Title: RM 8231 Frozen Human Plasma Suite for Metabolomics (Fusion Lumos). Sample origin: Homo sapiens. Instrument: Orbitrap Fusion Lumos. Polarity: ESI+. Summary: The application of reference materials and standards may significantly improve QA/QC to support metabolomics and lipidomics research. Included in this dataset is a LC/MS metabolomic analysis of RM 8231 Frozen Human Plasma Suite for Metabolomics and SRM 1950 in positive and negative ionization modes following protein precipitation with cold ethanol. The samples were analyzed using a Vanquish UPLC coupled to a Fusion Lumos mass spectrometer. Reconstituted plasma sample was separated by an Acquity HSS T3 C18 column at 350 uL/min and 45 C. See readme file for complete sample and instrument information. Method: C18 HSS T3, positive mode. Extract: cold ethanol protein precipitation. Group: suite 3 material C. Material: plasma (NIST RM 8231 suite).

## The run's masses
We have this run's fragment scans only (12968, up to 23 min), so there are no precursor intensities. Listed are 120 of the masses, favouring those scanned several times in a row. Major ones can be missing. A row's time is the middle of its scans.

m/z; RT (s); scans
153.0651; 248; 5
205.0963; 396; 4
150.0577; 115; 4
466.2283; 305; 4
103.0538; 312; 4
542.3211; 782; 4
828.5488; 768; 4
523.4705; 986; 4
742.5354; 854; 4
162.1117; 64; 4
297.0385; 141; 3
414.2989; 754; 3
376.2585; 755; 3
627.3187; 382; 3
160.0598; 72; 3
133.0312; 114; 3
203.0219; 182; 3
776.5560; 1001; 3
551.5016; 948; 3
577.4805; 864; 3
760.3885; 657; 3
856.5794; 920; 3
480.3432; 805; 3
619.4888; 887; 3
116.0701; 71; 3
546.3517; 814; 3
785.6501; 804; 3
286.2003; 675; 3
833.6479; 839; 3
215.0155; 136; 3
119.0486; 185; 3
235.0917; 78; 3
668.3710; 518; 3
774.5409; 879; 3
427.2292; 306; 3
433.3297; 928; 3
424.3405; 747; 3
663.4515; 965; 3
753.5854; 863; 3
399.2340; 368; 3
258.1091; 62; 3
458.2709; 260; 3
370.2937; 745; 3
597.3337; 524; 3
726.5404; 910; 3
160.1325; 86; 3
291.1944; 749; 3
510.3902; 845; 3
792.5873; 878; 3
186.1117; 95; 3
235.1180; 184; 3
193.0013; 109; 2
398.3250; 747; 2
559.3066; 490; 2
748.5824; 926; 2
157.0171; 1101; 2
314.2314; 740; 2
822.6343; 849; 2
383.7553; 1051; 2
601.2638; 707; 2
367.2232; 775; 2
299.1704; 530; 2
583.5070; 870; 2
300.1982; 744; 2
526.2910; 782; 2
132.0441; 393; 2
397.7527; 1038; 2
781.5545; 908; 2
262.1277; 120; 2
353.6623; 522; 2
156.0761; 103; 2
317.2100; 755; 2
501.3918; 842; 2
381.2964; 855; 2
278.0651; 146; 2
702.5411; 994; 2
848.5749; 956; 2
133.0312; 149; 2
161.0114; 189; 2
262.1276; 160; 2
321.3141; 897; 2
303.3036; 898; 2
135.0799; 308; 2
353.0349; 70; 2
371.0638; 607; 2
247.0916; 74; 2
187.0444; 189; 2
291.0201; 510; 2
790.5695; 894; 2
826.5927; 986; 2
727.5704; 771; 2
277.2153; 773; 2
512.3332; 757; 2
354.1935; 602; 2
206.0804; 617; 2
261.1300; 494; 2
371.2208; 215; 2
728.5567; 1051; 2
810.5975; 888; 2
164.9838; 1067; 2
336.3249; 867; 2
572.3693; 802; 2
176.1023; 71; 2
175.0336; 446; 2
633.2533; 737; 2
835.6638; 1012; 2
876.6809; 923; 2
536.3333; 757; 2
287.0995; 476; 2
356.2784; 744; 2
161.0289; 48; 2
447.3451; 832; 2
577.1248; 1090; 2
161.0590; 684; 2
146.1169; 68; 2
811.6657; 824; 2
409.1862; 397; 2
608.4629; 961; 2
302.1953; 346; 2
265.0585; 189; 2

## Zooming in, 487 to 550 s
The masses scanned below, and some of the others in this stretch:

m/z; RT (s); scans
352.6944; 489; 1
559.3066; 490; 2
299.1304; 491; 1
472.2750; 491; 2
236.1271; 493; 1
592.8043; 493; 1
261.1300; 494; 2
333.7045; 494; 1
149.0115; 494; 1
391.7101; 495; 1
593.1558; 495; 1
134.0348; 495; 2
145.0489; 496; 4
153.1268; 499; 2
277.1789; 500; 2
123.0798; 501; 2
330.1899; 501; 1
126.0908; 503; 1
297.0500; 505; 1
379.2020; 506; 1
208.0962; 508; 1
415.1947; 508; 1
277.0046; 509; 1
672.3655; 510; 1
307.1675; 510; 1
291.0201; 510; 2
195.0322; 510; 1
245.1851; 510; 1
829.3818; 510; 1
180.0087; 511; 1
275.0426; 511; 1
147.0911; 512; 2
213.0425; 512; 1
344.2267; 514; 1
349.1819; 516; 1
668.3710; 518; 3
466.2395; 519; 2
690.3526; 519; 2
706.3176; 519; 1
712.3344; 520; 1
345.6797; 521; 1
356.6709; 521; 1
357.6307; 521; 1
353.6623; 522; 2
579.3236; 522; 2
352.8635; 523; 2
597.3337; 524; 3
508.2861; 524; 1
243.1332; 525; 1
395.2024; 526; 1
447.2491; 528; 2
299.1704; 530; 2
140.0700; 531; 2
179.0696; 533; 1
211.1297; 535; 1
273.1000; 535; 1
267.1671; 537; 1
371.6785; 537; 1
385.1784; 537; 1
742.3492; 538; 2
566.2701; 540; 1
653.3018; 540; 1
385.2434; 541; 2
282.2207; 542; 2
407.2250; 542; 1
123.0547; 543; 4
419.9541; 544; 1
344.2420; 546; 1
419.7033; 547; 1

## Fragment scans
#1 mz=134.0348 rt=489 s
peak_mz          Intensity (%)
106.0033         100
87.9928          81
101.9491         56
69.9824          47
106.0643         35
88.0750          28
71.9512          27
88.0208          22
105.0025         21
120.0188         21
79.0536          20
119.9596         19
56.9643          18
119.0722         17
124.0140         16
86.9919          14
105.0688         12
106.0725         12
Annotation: Losses from the precursor: C2H4 to 106.0033, C2H6O to 87.9928. Low-mass fragments fit 79.0536 C6H7+. No confident formula. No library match.

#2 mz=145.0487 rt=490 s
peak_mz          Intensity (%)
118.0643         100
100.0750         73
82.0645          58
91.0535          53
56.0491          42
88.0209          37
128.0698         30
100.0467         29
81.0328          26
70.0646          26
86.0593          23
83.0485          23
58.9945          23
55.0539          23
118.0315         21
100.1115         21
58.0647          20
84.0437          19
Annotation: Losses from the precursor: CH2O2 + H2O to 81.0328. Low-mass fragments fit 91.0535 C7H7+, 84.0437 C4H6NO+, 83.0485 C5H7O+, 82.0645 C5H8N+, 81.0328 C5H5O+, 55.0539 C4H7+. Often a marker: 91.0535 (benzyl or tropylium), 84.0437 (glutamate or glutamine fragment); isomers are possible. No confident formula. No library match.

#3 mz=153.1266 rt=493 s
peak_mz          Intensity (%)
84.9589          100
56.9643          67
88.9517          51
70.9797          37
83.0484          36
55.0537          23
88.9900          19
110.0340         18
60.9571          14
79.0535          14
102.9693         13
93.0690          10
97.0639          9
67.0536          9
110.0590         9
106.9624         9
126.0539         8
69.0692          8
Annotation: Ion C10H17O+, likely [M+H]+ of C10H16O; structure open. Some main peaks are unassigned, so the spectrum may be mixed.

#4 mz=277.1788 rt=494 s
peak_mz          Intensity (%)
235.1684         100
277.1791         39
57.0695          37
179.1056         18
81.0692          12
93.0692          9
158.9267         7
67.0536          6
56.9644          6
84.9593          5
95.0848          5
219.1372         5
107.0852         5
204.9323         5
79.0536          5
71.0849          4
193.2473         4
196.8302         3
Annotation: Ion C17H25O3+, likely [M+H]+ of C17H24O3; structure open.
Assigned peaks: 57.0695 C4H9+; 67.0536 C5H7+; 71.0849 C5H11+; 79.0536 C6H7+; 81.0692 C6H9+; 93.0692 C7H9+; 95.0848 C7H11+; 107.0852 C8H11+; 179.1056 C11H15O2+ (loss of C6H10O); 219.1372 C14H19O2+ (loss of C3H6O); 235.1684 C15H23O2+ (loss of C2H2O); 277.1791 precursor
Structure candidates for C17H24O3 [M+H]+, most likely first: (2,6-ditert-butyl-4-formylphenyl) acetate, CC(=O)Oc1c(C(C)(C)C)cc(C=O)cc1C(C)(C)C, p=0.28; (2,4-ditert-butyl-6-formylphenyl) acetate, CC(=O)Oc1c(C=O)cc(C(C)(C)C)cc1C(C)(C)C, p=0.05; (3,6-ditert-butyl-2-formylphenyl) acetate, CC(=O)Oc1c(C(C)(C)C)ccc(C(C)(C)C)c1C=O, p=0.03; CC(=O)OC=C1C=C(C(C)(C)C)C(=O)C(C(C)(C)C)=C1, p=0.03; not listed, p=0.61

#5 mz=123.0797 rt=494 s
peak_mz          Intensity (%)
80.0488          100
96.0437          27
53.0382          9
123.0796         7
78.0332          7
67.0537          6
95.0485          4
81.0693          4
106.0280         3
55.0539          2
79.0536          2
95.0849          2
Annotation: Best ion formula, uncertain: C8H11O+. Another ion of the same compound would help confirm this. Some main peaks are unassigned, so the spectrum may be mixed.

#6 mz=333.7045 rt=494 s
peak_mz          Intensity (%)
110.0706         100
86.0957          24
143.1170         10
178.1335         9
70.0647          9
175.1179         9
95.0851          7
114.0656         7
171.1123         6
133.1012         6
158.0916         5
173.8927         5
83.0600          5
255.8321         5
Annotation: Low-mass fragments fit 114.0656 C4H8N3O+, 110.0706 C5H8N3+, 95.0851 C7H11+, 86.0957 C5H12N+, 83.0600 C4H7N2+, 70.0647 C4H8N+. Often a marker: 110.0706 (histidine immonium), 86.0957 (leucine or isoleucine immonium); isomers are possible. No confident formula. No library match.

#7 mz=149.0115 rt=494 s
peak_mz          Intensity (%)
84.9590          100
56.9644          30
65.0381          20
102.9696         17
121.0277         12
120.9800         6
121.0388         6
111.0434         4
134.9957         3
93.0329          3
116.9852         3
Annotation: Probably not a sample metabolite as such: calcium adduct ion, CaC3H9O4+. This scan alone may not settle the call.

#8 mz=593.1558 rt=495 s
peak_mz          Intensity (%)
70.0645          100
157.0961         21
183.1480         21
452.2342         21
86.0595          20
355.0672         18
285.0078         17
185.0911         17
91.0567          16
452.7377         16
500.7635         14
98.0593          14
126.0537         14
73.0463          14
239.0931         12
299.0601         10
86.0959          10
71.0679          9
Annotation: Low-mass fragments fit 157.0961 C7H13N2O2+, 126.0537 C6H8NO2+, 98.0593 C5H8NO+, 86.0959 C5H12N+, 86.0595 C4H8NO+, 70.0645 C4H8N+. Often a marker: 70.0645 (proline immonium); isomers are possible. No confident formula. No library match.

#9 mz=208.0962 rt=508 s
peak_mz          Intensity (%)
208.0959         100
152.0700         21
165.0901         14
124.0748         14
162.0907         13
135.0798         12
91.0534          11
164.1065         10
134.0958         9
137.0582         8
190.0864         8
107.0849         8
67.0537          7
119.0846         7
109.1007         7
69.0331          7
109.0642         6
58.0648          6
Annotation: Ion formula C11H14NO3+; adduct and structure open.
Assigned peaks: 58.0648 C3H8N+; 67.0537 C5H7+; 69.0331 C4H5O+; 91.0534 C7H7+; 107.0849 C8H11+; 109.0642 C7H9O+ (loss of C4H5NO2); 109.1007 C8H13+ (loss of C3HNO3); 119.0846 C9H11+ (loss of C2H3NO3); 124.0748 C7H10NO+ (loss of C4H4O2); 134.0958 C9H12N+ (loss of C2H2O3); 135.0798 C9H11O+ (loss of C2H3NO2); 137.0582 C8H9O2+ (loss of C3H5NO); 152.0700 C8H10NO2+ (loss of C3H4O); 162.0907 C10H12NO+ (loss of CH2O2); 164.1065 C10H14NO+ (loss of CO2); 165.0901 C10H13O2+ (loss of HNCO); 208.0959 precursor

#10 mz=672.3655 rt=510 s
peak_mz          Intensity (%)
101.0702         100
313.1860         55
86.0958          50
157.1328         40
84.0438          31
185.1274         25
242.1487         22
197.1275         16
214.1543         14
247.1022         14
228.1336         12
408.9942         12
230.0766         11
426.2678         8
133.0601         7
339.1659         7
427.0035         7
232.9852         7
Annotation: Ion C28H50N9O10+, likely [M+H]+ of C28H49N9O10; structure open. Class: Carboxylic acids and derivatives.
Assigned peaks: 84.0438 C4H6NO+; 86.0958 C5H12N+; 101.0702 C4H9N2O+; 133.0601 C4H9N2O3+; 157.1328 C8H17N2O+; 185.1274 C9H17N2O2+; 197.1275 C10H17N2O2+; 214.1543 C10H20N3O2+; 230.0766 C9H8N7O+; 242.1487 C11H20N3O3+; 247.1022 C8H15N4O5+; 313.1860 C15H21N8+; 339.1659 C16H19N8O+

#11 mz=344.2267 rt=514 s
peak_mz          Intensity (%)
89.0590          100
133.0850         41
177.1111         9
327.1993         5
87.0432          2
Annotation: heptaethylene glycol, OCCOCCOCCOCCOCCOCCOCCO; C14H30O8, [M+NH4]+. No standard was run.
Assigned peaks: 89.0590 C4H9O2+ from *CCOCCO; 133.0850 C6H13O3+ from *CCOCCOCCO; 177.1111 C8H17O4+ from *CCOCCOCCOCCO; 327.1993 C14H31O8+ (loss of NH3)
Structure candidates for C14H30O8 [M+NH4]+, most likely first: heptaethylene glycol, OCCOCCOCCOCCOCCOCCOCCO, p=0.95; not listed, p=0.05

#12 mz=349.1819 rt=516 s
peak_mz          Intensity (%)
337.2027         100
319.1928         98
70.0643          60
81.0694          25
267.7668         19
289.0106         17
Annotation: Comes out with scan 11, and the two masses fit one molecule, C14H30O8, as [M+NH4]+ there and [M+Na]+ here. Going by this scan only: Low-mass fragments fit 81.0694 C6H9+, 70.0643 C4H8N+. Often a marker: 70.0643 (proline immonium); isomers are possible. No confident formula. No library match.

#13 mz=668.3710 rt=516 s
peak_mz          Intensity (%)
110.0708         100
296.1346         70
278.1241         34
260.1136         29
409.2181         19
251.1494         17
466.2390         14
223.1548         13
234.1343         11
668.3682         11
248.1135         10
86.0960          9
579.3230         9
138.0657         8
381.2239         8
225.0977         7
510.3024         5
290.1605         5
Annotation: Ion C29H50N9O9+, likely [M+H]+ of C29H49N9O9; structure open. Class: Polypeptides.
Assigned peaks: 86.0960 C5H12N+; 110.0708 C5H8N3+; 138.0657 C6H8N3O+; 248.1135 C13H16N2O3+•; 251.1494 C12H19N4O2+; 260.1136 C14H16N2O3+•; 278.1241 C14H18N2O4+•; 296.1346 C13H14N9+; 381.2239 C21H33O6+; 668.3682 precursor

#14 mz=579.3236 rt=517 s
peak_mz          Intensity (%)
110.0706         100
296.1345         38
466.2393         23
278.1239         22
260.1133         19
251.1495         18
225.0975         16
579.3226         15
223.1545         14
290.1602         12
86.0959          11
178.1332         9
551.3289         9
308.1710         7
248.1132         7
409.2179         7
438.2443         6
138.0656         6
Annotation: Ion C26H43N8O7+, likely [M+H]+ of C26H42N8O7; structure open. Class: Carboxylic acids and derivatives.
Assigned peaks: 86.0959 C5H12N+; 110.0706 C5H8N3+; 138.0656 C6H8N3O+; 178.1332 C10H16N3+; 223.1545 C11H19N4O+; 225.0975 C9H13N4O3+; 248.1132 C11H14N5O2+; 278.1239 C14H18N2O4+•; 290.1602 C16H22N2O3+•; 296.1345 C14H20N2O5+•; 579.3226 precursor

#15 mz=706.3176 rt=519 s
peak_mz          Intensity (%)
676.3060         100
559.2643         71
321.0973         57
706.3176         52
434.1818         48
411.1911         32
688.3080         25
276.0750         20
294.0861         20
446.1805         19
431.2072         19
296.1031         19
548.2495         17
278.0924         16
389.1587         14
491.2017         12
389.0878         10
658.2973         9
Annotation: Losses from the precursor: CH2O to 676.3060. Formula candidates: C39H47F2N3O5P+ 0.49; C40H47ClF2N3O4+ 0.49. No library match.

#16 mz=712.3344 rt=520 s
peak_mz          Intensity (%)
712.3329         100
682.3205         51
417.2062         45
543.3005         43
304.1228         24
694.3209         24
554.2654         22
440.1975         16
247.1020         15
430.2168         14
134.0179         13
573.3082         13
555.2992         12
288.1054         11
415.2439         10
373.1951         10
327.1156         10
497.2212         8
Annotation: Appears at about the same time as scan 13, and the two masses fit one molecule, C29H49N9O9, as [M+H]+ there and [M+2Na-H]+ here. Going by this scan only: Losses from the precursor: H2O to 694.3209, CH2O to 682.3205. No confident formula. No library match.

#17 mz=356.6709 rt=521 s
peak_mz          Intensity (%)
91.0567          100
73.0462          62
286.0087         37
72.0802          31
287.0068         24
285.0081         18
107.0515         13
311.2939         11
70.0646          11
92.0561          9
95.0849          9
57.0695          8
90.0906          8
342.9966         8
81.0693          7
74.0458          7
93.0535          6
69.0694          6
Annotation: Low-mass fragments fit 95.0849 C7H11+, 90.0906 C4H12NO+, 81.0693 C6H9+, 72.0802 C4H10N+, 70.0646 C4H8N+, 69.0694 C5H9+, 57.0695 C4H9+. No confident formula. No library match.

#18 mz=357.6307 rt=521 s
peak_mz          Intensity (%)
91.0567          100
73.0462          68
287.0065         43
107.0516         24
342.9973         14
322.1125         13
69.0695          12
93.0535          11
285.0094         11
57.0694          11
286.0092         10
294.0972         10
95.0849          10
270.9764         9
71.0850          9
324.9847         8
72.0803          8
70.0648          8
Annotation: Low-mass fragments fit 95.0849 C7H11+, 72.0803 C4H10N+, 71.0850 C5H11+, 70.0648 C4H8N+, 69.0695 C5H9+, 57.0694 C4H9+. No confident formula. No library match.

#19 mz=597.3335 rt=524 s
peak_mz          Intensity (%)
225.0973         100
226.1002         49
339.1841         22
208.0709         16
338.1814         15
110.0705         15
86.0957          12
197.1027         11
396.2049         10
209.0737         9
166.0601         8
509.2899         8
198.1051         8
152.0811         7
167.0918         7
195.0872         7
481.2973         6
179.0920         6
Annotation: Ion C26H45N8O8+, likely [M+H]+ of C26H44N8O8; structure open. This scan alone may not settle the call.
Assigned peaks: 86.0957 C5H12N+; 110.0705 C5H8N3+; 152.0811 C7H10N3O+; 166.0601 C7H8N3O2+; 167.0918 C7H11N4O+; 179.0920 C8H11N4O+; 197.1027 C8H13N4O2+; 208.0709 C9H10N3O3+; 225.0973 C9H13N4O3+; 338.1814 C17H26N2O5+•

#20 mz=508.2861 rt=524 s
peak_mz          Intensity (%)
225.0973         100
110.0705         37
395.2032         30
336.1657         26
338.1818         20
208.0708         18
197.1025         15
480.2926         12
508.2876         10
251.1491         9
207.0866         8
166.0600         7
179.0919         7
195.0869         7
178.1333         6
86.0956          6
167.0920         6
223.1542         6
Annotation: Ion C23H38N7O6+, likely [M+H]+ of C23H37N7O6; structure open.
Assigned peaks: 86.0956 C5H12N+; 110.0705 C5H8N3+; 166.0600 C7H8N3O2+; 167.0920 C7H11N4O+; 178.1333 C10H16N3+; 179.0919 C8H11N4O+; 195.0869 C8H11N4O2+; 197.1025 C8H13N4O2+; 207.0866 C9H11N4O2+; 208.0708 C9H10N3O3+; 223.1542 C11H19N4O+; 225.0973 C9H13N4O3+; 251.1491 C12H19N4O2+; 336.1657 C17H24N2O5+•; 338.1818 C17H26N2O5+•; 508.2876 precursor

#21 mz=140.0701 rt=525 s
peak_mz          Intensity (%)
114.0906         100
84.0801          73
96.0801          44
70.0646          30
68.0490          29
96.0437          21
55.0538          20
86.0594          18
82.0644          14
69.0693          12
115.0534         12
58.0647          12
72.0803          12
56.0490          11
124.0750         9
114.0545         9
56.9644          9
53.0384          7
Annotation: Ion formula C7H10NO2+; adduct and structure open.
Assigned peaks: 53.0384 C4H5+ (loss of C3H5NO2); 55.0538 C4H7+ (loss of C3H3NO2); 56.0490 C3H6N+ (loss of C4H4O2); 58.0647 C3H8N+ (loss of C4H2O2); 68.0490 C4H6N+ (loss of C3H4O2); 69.0693 C5H9+ (loss of C2HNO2); 70.0646 C4H8N+ (loss of C3H2O2); 82.0644 C5H8N+ (loss of C2H2O2); 84.0801 C5H10N+ (loss of C2O2); 86.0594 C4H8NO+ (loss of C3H2O); 96.0437 C5H6NO+ (loss of C2H4O); 96.0801 C6H10N+ (loss of CO2); 114.0545 C5H8NO2+ (loss of C2H2)

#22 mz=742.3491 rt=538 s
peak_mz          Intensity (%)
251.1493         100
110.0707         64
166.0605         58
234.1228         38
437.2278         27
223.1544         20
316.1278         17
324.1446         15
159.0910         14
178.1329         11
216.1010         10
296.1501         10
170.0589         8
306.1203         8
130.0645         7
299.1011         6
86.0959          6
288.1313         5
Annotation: Ion C34H48N9O10+, likely [M+H]+ of C34H47N9O10; structure open. Class: Polypeptides.
Assigned peaks: 86.0959 C5H12N+; 110.0707 C5H8N3+; 130.0645 C9H8N+; 159.0910 C10H11N2+; 166.0605 C7H8N3O2+; 170.0589 C11H8NO+; 178.1329 C10H16N3+; 216.1010 C13H14NO2+; 223.1544 C11H19N4O+; 234.1228 C12H16N3O2+; 251.1493 C12H19N4O2+; 324.1446 C19H20N2O3+•

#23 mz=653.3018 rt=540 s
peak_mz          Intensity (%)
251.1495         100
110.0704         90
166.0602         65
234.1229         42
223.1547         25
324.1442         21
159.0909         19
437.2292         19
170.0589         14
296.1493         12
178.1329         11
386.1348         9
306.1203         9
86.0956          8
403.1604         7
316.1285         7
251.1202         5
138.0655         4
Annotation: Ion C31H41N8O8+, likely [M+H]+ of C31H40N8O8; structure open.
Assigned peaks: 86.0956 C5H12N+; 110.0704 C5H8N3+; 138.0655 C6H8N3O+; 159.0909 C10H11N2+; 166.0602 C7H8N3O2+; 170.0589 C11H8NO+; 178.1329 C10H16N3+; 223.1547 C11H19N4O+; 234.1229 C12H16N3O2+; 251.1495 C14H21NO3+•; 296.1493 C16H18N5O+; 316.1285 C17H14N7+; 403.1604 C20H19N8O2+

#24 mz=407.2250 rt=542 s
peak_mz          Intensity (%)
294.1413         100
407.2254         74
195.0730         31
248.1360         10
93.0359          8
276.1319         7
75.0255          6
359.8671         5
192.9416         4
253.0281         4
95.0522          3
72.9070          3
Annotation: Ion C18H32N4NaO5+, likely [M+Na]+ of C18H32N4O5; structure open. Class: Polypeptides. Another ion of the same compound would help confirm this.
Assigned peaks: 195.0730 C7H12N2NaO3+; 248.1360 C11H19N3NaO2+; 294.1413 C12H21N3NaO4+; 407.2254 precursor

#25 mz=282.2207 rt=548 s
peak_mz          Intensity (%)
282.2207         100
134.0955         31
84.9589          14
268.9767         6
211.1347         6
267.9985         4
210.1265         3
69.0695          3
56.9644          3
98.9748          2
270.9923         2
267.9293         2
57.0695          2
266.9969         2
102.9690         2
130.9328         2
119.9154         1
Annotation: Ion formula C20H28N+; adduct and structure open. Class: Benzene and substituted derivatives.
Assigned peaks: 57.0695 C4H9+; 69.0695 C5H9+; 134.0955 C9H12N+; 210.1265 C15H16N+ (loss of C5H12); 211.1347 C15H17N+•; 282.2207 precursor
Structure candidates for C20H27N [M+H]+, most likely first: N-phenyl-4-(2,4,4-trimethylpentan-2-yl)aniline, CC(C)(C)CC(C)(C)c1ccc(Nc2ccccc2)cc1, p=0.14; DBDPA, CC(C)(C)c1ccc(Nc2ccc(C(C)(C)C)cc2)cc1, p=0.04; not listed, p=0.82

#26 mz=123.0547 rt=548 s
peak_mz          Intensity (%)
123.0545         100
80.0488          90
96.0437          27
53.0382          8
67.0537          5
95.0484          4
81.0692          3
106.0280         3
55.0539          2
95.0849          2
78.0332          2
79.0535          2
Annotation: Nicotinamide, C6H6N2O, [M+H]+, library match (level 2). SMILES NC(=O)c1cccnc1 The spectrum does not separate it from Isonicotinamide (NC(=O)c1ccncc1).
Assigned peaks: 53.0382 C4H5+ (loss of C2H2N2O); 78.0332 C5H4N+ (loss of CH3NO); 80.0488 C5H6N+ (loss of HNCO); 96.0437 C5H6NO+ (loss of HCN); 106.0280 C6H4NO+ (loss of NH3); 123.0545 precursor

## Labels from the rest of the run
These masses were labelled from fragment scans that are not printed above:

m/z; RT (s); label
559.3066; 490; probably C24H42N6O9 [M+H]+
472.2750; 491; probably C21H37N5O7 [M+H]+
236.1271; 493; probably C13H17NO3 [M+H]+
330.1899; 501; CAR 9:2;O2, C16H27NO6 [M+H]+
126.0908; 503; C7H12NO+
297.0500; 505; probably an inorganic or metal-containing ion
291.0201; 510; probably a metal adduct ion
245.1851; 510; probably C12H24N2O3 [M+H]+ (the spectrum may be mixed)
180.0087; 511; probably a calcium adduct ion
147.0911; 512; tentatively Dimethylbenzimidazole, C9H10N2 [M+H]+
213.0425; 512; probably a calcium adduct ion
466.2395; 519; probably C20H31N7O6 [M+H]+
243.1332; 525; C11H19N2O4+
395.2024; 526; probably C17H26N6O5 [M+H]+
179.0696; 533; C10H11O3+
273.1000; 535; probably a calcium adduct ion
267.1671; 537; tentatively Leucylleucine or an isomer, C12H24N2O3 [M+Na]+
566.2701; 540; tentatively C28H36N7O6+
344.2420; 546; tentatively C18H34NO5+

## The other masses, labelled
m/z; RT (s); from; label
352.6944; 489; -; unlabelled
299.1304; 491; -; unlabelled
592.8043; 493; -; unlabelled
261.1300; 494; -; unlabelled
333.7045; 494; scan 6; unlabelled
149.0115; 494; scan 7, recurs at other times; probably a calcium adduct ion (perhaps background, or a peak's tail)
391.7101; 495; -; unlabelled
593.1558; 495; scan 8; unlabelled
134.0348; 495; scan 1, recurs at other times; unlabelled (perhaps background, or a peak's tail)
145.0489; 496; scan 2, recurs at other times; unlabelled (perhaps background, or a peak's tail)
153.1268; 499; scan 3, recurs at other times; probably C10H16O [M+H]+ (the spectrum may be mixed) (perhaps background, or a peak's tail)
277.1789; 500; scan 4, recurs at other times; probably C17H24O3 [M+H]+ (perhaps background, or a peak's tail)
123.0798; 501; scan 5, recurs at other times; tentatively C8H11O+ (the spectrum may be mixed) (perhaps background, or a peak's tail)
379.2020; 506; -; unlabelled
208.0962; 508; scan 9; C11H14NO3+
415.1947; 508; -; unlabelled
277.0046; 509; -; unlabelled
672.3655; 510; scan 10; probably C28H49N9O10 [M+H]+
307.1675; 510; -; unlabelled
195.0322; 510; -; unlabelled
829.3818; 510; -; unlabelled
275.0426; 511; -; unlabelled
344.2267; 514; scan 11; heptaethylene glycol, C14H30O8 [M+NH4]+, usually a lab contaminant
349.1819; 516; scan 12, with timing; probably [M+Na]+ of the molecule that gives 344.2267 (heptaethylene glycol), usually a lab contaminant
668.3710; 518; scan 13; probably C29H49N9O9 [M+H]+
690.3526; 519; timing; probably [M+Na]+ of the molecule that gives 668.3710 (C29H49N9O9)
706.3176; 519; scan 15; unlabelled
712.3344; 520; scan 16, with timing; probably [M+2Na-H]+ of the molecule that gives 668.3710 (C29H49N9O9)
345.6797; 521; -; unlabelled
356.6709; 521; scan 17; unlabelled
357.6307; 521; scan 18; unlabelled
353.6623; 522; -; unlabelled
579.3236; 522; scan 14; probably C26H42N8O7 [M+H]+
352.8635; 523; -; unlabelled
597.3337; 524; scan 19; probably C26H44N8O8 [M+H]+
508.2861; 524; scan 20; probably C23H37N7O6 [M+H]+
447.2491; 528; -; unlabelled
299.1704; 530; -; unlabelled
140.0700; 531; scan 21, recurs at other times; C7H10NO2+ (perhaps background, or a peak's tail)
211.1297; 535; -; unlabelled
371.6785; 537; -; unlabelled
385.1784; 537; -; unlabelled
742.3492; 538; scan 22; probably C34H47N9O10 [M+H]+
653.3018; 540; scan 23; probably C31H40N8O8 [M+H]+
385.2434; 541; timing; probably [M+H]+ of the molecule that gives 407.2250 (C18H32N4O5)
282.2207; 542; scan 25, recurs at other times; C20H28N+ (perhaps background, or a peak's tail)
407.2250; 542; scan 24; probably C18H32N4O5 [M+Na]+
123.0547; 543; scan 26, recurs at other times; putatively Nicotinamide or an isomer, C6H6N2O [M+H]+ (perhaps background, or a peak's tail)
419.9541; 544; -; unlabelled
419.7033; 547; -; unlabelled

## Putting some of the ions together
- At 514 s, 2 masses probably come from one molecule, heptaethylene glycol (C14H30O8), usually a lab contaminant: 344.2267 [M+NH4]+ and 349.1819 [M+Na]+.
- At 518 s, 3 masses probably come from one molecule, C29H49N9O9: 668.3710 [M+H]+, 690.3526 [M+Na]+ and 712.3344 [M+2Na-H]+.
- At 542 s, 2 masses probably come from one molecule, C18H32N4O5: 407.2250 [M+Na]+ and 385.2434 [M+H]+.